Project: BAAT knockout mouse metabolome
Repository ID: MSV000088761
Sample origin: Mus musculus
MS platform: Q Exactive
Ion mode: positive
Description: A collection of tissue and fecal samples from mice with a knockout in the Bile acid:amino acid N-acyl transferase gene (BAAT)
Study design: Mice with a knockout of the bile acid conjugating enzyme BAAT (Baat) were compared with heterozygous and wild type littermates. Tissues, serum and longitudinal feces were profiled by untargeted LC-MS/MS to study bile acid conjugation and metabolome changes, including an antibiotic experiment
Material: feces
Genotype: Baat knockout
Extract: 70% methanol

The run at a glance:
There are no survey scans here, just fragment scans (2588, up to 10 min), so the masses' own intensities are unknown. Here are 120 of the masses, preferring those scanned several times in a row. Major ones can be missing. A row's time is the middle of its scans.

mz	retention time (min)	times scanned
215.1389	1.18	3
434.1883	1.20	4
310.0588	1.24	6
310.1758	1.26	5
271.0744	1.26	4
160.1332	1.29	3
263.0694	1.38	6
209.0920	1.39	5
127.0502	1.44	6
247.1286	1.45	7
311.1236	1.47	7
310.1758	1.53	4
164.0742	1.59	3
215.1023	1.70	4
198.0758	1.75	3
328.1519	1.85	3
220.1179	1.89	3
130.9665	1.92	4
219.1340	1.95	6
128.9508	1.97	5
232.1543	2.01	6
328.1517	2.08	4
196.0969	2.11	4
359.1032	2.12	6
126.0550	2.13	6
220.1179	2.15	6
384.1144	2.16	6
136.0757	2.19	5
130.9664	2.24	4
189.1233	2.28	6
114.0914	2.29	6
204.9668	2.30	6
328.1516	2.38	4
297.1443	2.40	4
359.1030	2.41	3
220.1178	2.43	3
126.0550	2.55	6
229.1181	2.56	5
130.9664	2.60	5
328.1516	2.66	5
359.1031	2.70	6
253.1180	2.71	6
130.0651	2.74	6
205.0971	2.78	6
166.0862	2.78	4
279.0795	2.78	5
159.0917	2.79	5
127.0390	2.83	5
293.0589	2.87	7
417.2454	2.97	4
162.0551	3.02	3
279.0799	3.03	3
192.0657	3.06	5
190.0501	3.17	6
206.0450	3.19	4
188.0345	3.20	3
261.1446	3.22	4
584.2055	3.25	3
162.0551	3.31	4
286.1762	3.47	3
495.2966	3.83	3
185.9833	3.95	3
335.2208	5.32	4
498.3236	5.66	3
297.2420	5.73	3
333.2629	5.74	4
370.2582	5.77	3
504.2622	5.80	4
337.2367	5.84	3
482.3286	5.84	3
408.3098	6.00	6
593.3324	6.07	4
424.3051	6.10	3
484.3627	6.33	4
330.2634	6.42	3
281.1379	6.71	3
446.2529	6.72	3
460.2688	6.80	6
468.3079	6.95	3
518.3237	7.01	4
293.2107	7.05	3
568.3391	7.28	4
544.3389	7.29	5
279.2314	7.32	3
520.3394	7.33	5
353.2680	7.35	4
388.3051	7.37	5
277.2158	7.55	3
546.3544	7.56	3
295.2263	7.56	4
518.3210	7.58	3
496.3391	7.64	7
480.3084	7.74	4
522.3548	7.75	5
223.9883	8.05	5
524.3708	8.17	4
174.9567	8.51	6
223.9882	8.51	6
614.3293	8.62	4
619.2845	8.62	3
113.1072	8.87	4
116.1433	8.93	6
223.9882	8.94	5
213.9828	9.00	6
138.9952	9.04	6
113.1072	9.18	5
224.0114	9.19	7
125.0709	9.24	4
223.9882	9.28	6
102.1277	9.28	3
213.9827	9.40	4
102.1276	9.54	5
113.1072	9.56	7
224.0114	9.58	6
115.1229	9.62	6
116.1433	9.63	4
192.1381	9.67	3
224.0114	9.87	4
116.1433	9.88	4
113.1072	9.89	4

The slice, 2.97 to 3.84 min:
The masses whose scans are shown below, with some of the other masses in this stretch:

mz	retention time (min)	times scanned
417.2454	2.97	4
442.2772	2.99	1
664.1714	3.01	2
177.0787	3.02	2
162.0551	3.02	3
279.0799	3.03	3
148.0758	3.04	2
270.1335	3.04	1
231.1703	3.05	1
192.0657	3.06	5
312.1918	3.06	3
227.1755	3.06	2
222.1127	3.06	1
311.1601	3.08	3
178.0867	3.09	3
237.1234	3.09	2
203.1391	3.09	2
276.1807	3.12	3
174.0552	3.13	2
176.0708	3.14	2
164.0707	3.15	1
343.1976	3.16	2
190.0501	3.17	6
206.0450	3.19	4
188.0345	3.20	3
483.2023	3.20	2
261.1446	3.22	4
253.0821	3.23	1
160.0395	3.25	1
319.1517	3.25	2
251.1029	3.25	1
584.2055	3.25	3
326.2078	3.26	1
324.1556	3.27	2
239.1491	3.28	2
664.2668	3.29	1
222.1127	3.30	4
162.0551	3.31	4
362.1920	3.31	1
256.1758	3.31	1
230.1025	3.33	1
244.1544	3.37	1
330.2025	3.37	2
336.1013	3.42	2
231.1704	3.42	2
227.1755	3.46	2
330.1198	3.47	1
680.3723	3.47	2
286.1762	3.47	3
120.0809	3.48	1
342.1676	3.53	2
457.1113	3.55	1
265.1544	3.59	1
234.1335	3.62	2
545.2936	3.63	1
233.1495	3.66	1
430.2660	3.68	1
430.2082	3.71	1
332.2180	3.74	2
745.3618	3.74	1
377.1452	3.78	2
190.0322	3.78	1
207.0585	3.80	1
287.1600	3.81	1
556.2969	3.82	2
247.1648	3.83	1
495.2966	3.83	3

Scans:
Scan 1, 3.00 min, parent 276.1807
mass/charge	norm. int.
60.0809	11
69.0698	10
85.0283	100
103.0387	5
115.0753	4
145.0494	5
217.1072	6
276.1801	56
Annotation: [M+H]+ of CAR 6:0;O, C13H25NO5 (rule-based lipid annotation).

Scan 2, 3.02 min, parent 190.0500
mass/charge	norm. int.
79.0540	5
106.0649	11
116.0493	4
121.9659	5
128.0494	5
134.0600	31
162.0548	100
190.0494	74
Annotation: Fragments: 162.0548 C9H8NO2+, 134.0600 C8H8NO+, 128.0494 C9H6N+, 116.0493 C8H6N+, 106.0649 C7H8N+. Ion formula C10H8NO3+; adduct and structure open.

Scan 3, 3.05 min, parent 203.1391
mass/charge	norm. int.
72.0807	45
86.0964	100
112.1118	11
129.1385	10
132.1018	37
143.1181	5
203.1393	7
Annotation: C9H19N2O3+; most likely C9H18N2O3 as [M+H]+. No structure assigned. Class: Carboxylic acids and derivatives.
Ranked candidates for C9H18N2O3 [M+H]+:
Ala-Leu, CC(C)CC(NC(=O)C(C)N)C(=O)O (0.09)
Ala-Ile, CCC(C)C(NC(=O)C(C)N)C(=O)O (0.09)
other (0.82)

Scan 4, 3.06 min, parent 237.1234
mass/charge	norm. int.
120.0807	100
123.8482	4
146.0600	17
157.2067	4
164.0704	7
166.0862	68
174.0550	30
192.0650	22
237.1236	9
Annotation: Ion formula C12H17N2O3+; adduct and structure open. Class: Carboxylic acids and derivatives.
Ranked candidates for C12H16N2O3 [M+H]+:
Ala-phe, CC(N)C(=O)NC(Cc1ccccc1)C(=O)O (0.29)
2-(ethylcarbamoylamino)-3-phenylpropanoic acid, CCNC(=O)NC(Cc1ccccc1)C(=O)O (0.08)
beta-Ala-Phe, NCCC(=O)NC(Cc1ccccc1)C(=O)O (0.03)
other (0.60)

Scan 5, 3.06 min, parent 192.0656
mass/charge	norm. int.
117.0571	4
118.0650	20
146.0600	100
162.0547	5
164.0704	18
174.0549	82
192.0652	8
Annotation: Ion formula C10H10NO3+; adduct and structure open.

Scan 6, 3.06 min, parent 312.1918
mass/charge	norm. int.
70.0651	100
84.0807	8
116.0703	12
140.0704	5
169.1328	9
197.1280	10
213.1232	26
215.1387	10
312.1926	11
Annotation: Fragments: 213.1232 C10H17N2O3+, 197.1280 C10H17N2O2+, 116.0703 C5H10NO2+, 70.0651 C4H8N+. C15H26N3O4+; most likely C15H25N3O4 as [M+H]+. No structure assigned.
Ranked candidates for C15H25N3O4 [M+H]+:
NCCCCC(=O)N1CCCC1C(=O)N1CCCC1C(=O)O (in silico) (0.16)
Val-pro-pro, CC(C)C(N)C(=O)N1CCCC1C(=O)N1CCCC1C(=O)O (0.08)
other (0.76)

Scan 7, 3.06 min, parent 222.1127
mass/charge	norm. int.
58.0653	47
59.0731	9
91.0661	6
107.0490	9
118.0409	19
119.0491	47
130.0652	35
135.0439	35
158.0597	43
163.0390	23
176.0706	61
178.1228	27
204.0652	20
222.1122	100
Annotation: Ion formula C12H16NO3+; adduct and structure open.

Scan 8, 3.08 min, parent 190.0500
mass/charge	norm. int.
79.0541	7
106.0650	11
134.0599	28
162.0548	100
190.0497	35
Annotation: Peaks explained: 162.0548 C9H8NO2+, 134.0599 C8H8NO+, 106.0650 C7H8N+. Ion formula C10H8NO3+; adduct and structure open.

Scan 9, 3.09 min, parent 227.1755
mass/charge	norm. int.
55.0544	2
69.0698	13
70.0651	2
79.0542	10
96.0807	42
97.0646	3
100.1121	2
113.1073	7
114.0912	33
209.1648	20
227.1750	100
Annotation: Ion formula C12H23N2O2+; adduct and structure open.

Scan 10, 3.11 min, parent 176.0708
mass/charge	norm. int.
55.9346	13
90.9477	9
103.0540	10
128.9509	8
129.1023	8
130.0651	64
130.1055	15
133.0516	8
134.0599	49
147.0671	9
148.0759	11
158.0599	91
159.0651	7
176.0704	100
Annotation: Fragment formulas: 158.0599 C10H8NO+, 134.0599 C8H8NO+, 130.0651 C9H8N+. Ion formula C10H10NO2+; adduct and structure open.

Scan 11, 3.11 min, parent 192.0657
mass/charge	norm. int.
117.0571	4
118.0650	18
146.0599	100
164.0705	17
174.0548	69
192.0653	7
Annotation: Ion formula C10H10NO3+; adduct and structure open. Possibly formed in the source.

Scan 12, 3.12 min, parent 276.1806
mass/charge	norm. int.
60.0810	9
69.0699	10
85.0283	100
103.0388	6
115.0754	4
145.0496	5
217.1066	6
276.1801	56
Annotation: Fragment formulas: 85.0283 C4H5O2+, 69.0699 C5H9+. Fragments are those of a acylcarnitine. Mass fits CAR 6:0;O, C13H25NO5, as [M+H]+.

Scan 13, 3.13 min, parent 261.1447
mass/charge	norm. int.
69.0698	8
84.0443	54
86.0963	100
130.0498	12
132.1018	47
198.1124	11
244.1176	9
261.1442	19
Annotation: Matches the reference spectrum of gamma-Glutamylleucine. Formula C11H20N2O5, ion [M+H]+, structure CC(C)CC(NC(=O)CCC(N)C(=O)O)C(=O)O. Stereochemistry is not determined. Class: Carboxylic acids and derivatives.

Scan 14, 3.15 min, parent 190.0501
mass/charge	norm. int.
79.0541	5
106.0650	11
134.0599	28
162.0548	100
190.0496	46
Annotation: Ion formula C10H8NO3+; adduct and structure open.

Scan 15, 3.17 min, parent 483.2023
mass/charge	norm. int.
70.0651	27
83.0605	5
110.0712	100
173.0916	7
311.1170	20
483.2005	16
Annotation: C20H31N6O6S+; most likely C20H30N6O6S as [M+H]+. No structure assigned. Class: Carboxylic acids and derivatives.
Ranked candidates for C20H30N6O6S [M+H]+:
CSCCC(NC(C)=O)C(=O)NC(Cc1cnc[nH]1)C(=O)N1CCCC1C(=O)NCC(=O)O (in silico) (0.23)
other (0.77)

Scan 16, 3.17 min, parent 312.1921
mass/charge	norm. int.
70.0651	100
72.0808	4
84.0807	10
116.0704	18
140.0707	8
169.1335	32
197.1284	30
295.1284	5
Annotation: C15H26N3O4+; most likely C15H25N3O4 as [M+H]+. No structure assigned.

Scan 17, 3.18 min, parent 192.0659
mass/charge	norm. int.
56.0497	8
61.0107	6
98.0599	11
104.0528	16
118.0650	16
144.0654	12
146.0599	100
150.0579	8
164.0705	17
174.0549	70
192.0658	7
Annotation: Ion formula C10H10NO3+; adduct and structure open. Possibly formed in the source.

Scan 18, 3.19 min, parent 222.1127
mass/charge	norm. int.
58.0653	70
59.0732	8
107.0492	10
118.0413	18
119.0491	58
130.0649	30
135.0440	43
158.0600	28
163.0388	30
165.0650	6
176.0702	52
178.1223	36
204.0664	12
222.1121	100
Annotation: Ion formula C12H16NO3+; adduct and structure open.

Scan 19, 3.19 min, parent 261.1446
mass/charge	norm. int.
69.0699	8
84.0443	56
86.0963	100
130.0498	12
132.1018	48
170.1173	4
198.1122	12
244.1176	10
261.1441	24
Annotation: [M+H]+, C11H20N2O5, CC(C)CC(NC(=O)CCC(N)C(=O)O)C(=O)O, gamma-Glutamylleucine [level 2] A positional isomer or stereoisomer could give the same spectrum. (Carboxylic acids and derivatives)

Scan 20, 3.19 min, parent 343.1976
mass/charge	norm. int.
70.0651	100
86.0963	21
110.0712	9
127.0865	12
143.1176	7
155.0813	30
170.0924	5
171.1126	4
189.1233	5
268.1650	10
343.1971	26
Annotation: C15H27N4O5+; most likely C15H26N4O5 as [M+H]+. No structure assigned. Class: Polypeptides.

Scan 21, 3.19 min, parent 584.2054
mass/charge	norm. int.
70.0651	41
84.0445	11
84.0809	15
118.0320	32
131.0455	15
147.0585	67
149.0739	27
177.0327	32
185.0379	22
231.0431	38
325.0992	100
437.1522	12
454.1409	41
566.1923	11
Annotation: C21H38N5O10S2+; most likely C21H37N5O10S2 as [M+H]+. No structure assigned.
Ranked candidates for C21H37N5O10S2 [M+H]+:
CC(C)(CO)C(O)C(=O)NCCC(=O)NCCSSCC(NC(=O)CCC(N)C(=O)O)C(=O)NCC(=O)O (in silico) (0.23)
other (0.77)

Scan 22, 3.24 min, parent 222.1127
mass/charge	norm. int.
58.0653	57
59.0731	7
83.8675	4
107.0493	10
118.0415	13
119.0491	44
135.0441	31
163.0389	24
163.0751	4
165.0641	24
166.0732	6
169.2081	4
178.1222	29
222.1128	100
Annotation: Ion formula C12H16NO3+; adduct and structure open.

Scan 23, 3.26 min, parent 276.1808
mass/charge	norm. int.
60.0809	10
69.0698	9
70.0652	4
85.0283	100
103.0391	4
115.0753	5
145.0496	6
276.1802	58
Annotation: Fragments are those of a acylcarnitine. Mass fits CAR 6:0;O, C13H25NO5, as [M+H]+.

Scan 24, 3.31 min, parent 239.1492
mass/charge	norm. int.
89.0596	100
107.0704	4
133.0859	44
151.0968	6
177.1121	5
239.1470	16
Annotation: [M+H]+ of C10H22O6, probably pentaethylene glycol, OCCOCCOCCOCCOCCO. Class: Organooxygen compounds.
Ranked candidates for C10H22O6 [M+H]+:
pentaethylene glycol, OCCOCCOCCOCCOCCO (0.90)
other (0.10)

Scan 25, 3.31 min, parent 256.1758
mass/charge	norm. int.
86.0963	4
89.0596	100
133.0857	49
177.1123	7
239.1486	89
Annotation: Appears at about the same time as scan 24, and the two masses fit one molecule, C10H22O6, as [M+H]+ there and [M+NH4]+ here. C10H22O6, seen as [M+NH4]+; assigned to pentaethylene glycol, OCCOCCOCCOCCOCCO. Class: Organooxygen compounds.
Ranked candidates for C10H22O6 [M+NH4]+:
pentaethylene glycol, OCCOCCOCCOCCOCCO (0.91)
other (0.09)

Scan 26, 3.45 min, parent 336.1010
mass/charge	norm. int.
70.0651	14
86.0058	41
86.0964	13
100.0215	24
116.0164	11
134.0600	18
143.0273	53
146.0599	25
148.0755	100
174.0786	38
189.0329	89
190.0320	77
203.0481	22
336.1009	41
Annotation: C15H18N3O4S+; most likely C15H17N3O4S as [M+H]+. No structure assigned. Class: Carboxylic acids and derivatives.
Ranked candidates for C15H17N3O4S [M+H]+:
O=C(O)CNC(=O)C1CSC(Cc2c[nH]c3ccc(O)cc23)N1 (in silico) (0.23)
other (0.77)

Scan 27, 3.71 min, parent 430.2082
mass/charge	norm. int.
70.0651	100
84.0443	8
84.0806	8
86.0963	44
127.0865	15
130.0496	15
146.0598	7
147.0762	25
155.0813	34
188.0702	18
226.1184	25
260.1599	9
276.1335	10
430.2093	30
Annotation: C21H28N5O5+; most likely C21H27N5O5 as [M+H]+. No structure assigned. Class: Polypeptides.
Ranked candidates for C21H27N5O5 [M+H]+:
CC(NC(=O)CNC(=O)C1CCCN1)C(=O)NC(Cc1c[nH]c2ccccc12)C(=O)O (in silico) (0.14)
CC(NC(=O)C1CCCN1C(=O)CN)C(=O)NC(Cc1c[nH]c2ccccc12)C(=O)O (in silico) (0.06)
other (0.80)

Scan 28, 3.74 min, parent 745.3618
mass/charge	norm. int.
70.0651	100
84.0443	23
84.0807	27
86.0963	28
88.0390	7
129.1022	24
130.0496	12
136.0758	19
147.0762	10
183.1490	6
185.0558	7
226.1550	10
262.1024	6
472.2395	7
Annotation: Low-mass fragments fit 129.1022 C6H13N2O+, 86.0963 C5H12N+, 84.0807 C5H10N+, 84.0443 C4H6NO+, 70.0651 C4H8N+.

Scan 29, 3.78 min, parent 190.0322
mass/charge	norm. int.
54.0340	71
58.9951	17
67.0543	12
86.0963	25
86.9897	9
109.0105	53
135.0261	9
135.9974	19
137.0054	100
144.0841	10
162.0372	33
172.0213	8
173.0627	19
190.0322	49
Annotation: Assigned product ions: 162.0372 C9H8NS+, 137.0054 C7H5OS+, 135.0261 C8H7S+, 109.0105 C6H5S+, 58.9951 C2H3S+, 54.0340 C3H4N+. Ion formula C10H8NOS+; adduct and structure open.

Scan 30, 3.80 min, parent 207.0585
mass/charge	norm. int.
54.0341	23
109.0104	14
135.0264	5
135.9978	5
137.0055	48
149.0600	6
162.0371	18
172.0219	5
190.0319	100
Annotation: Ion formula C10H11N2OS+; adduct and structure open.

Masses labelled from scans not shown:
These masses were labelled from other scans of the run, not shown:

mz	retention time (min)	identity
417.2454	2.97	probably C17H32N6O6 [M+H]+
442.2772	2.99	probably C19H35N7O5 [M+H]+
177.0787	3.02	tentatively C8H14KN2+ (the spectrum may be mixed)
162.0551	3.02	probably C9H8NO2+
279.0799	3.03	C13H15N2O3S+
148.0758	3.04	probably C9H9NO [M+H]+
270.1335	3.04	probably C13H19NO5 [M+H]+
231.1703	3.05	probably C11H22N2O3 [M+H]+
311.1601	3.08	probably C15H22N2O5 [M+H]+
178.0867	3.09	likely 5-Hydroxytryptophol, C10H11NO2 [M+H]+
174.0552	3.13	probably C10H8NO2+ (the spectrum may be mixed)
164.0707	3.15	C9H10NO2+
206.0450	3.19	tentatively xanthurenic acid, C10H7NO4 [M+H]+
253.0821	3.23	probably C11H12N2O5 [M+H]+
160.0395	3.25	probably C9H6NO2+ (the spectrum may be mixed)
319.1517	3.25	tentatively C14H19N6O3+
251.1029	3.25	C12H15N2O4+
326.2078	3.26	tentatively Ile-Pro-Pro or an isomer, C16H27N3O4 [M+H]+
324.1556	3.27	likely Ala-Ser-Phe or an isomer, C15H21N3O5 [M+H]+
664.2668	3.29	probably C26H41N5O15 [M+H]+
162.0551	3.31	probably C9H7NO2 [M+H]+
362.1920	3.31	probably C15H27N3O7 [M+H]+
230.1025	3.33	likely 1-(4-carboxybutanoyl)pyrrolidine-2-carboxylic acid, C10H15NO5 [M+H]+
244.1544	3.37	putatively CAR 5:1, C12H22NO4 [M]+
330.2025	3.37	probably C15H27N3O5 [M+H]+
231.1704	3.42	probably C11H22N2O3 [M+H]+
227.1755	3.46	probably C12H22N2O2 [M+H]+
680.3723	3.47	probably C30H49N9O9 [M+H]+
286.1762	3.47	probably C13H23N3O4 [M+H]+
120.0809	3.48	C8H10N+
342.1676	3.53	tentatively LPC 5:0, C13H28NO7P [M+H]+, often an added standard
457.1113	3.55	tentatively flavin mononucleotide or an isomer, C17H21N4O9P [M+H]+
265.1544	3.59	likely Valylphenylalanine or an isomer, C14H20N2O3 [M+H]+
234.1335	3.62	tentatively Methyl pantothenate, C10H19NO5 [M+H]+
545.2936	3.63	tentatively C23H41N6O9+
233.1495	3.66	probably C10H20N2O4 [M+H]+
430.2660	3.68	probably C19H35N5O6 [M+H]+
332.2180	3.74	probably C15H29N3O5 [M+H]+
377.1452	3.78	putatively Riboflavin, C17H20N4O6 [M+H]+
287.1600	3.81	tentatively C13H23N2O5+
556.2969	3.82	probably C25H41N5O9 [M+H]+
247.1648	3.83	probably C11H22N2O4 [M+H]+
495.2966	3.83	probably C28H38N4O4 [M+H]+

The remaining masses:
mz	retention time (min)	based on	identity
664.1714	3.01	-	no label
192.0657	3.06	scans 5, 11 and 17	C10H10NO3+
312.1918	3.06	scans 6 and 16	probably C15H25N3O4 [M+H]+
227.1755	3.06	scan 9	C12H23N2O2+
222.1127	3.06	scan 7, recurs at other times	C12H16NO3+ (perhaps background, or a peak's tail)
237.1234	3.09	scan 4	C12H17N2O3+
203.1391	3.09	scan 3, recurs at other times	probably C9H18N2O3 [M+H]+ (perhaps background, or a peak's tail)
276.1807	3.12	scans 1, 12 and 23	CAR 6:0;O, C13H25NO5 [M+H]+
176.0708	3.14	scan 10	C10H10NO2+
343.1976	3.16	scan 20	probably C15H26N4O5 [M+H]+
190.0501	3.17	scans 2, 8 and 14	C10H8NO3+
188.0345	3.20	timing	probably [M+H-H2O]+ of the molecule that gives 206.0450 (tentatively xanthurenic acid)
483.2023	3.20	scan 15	probably C20H30N6O6S [M+H]+
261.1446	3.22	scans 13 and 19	putatively gamma-Glutamylleucine or an isomer, C11H20N2O5 [M+H]+
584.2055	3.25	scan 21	probably C21H37N5O10S2 [M+H]+
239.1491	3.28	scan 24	likely pentaethylene glycol, C10H22O6 [M+H]+, usually a lab contaminant
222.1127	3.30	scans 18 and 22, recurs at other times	C12H16NO3+ (perhaps background, or a peak's tail)
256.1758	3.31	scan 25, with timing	probably [M+NH4]+ of the molecule that gives 239.1491 (likely pentaethylene glycol), usually a lab contaminant
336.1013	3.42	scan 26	probably C15H17N3O4S [M+H]+
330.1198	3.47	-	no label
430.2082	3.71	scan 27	probably C21H27N5O5 [M+H]+
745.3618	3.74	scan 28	no label
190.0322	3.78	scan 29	C10H8NOS+
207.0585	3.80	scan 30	C10H11N2OS+

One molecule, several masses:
- At 3.19 min, 2 masses probably come from one molecule, tentatively xanthurenic acid (C10H7NO4): 206.0450 [M+H]+ and 188.0345 [M+H-H2O]+.
- At 3.28 min, 2 masses probably come from one molecule, likely pentaethylene glycol (C10H22O6), usually a lab contaminant: 239.1491 [M+H]+ and 256.1758 [M+NH4]+.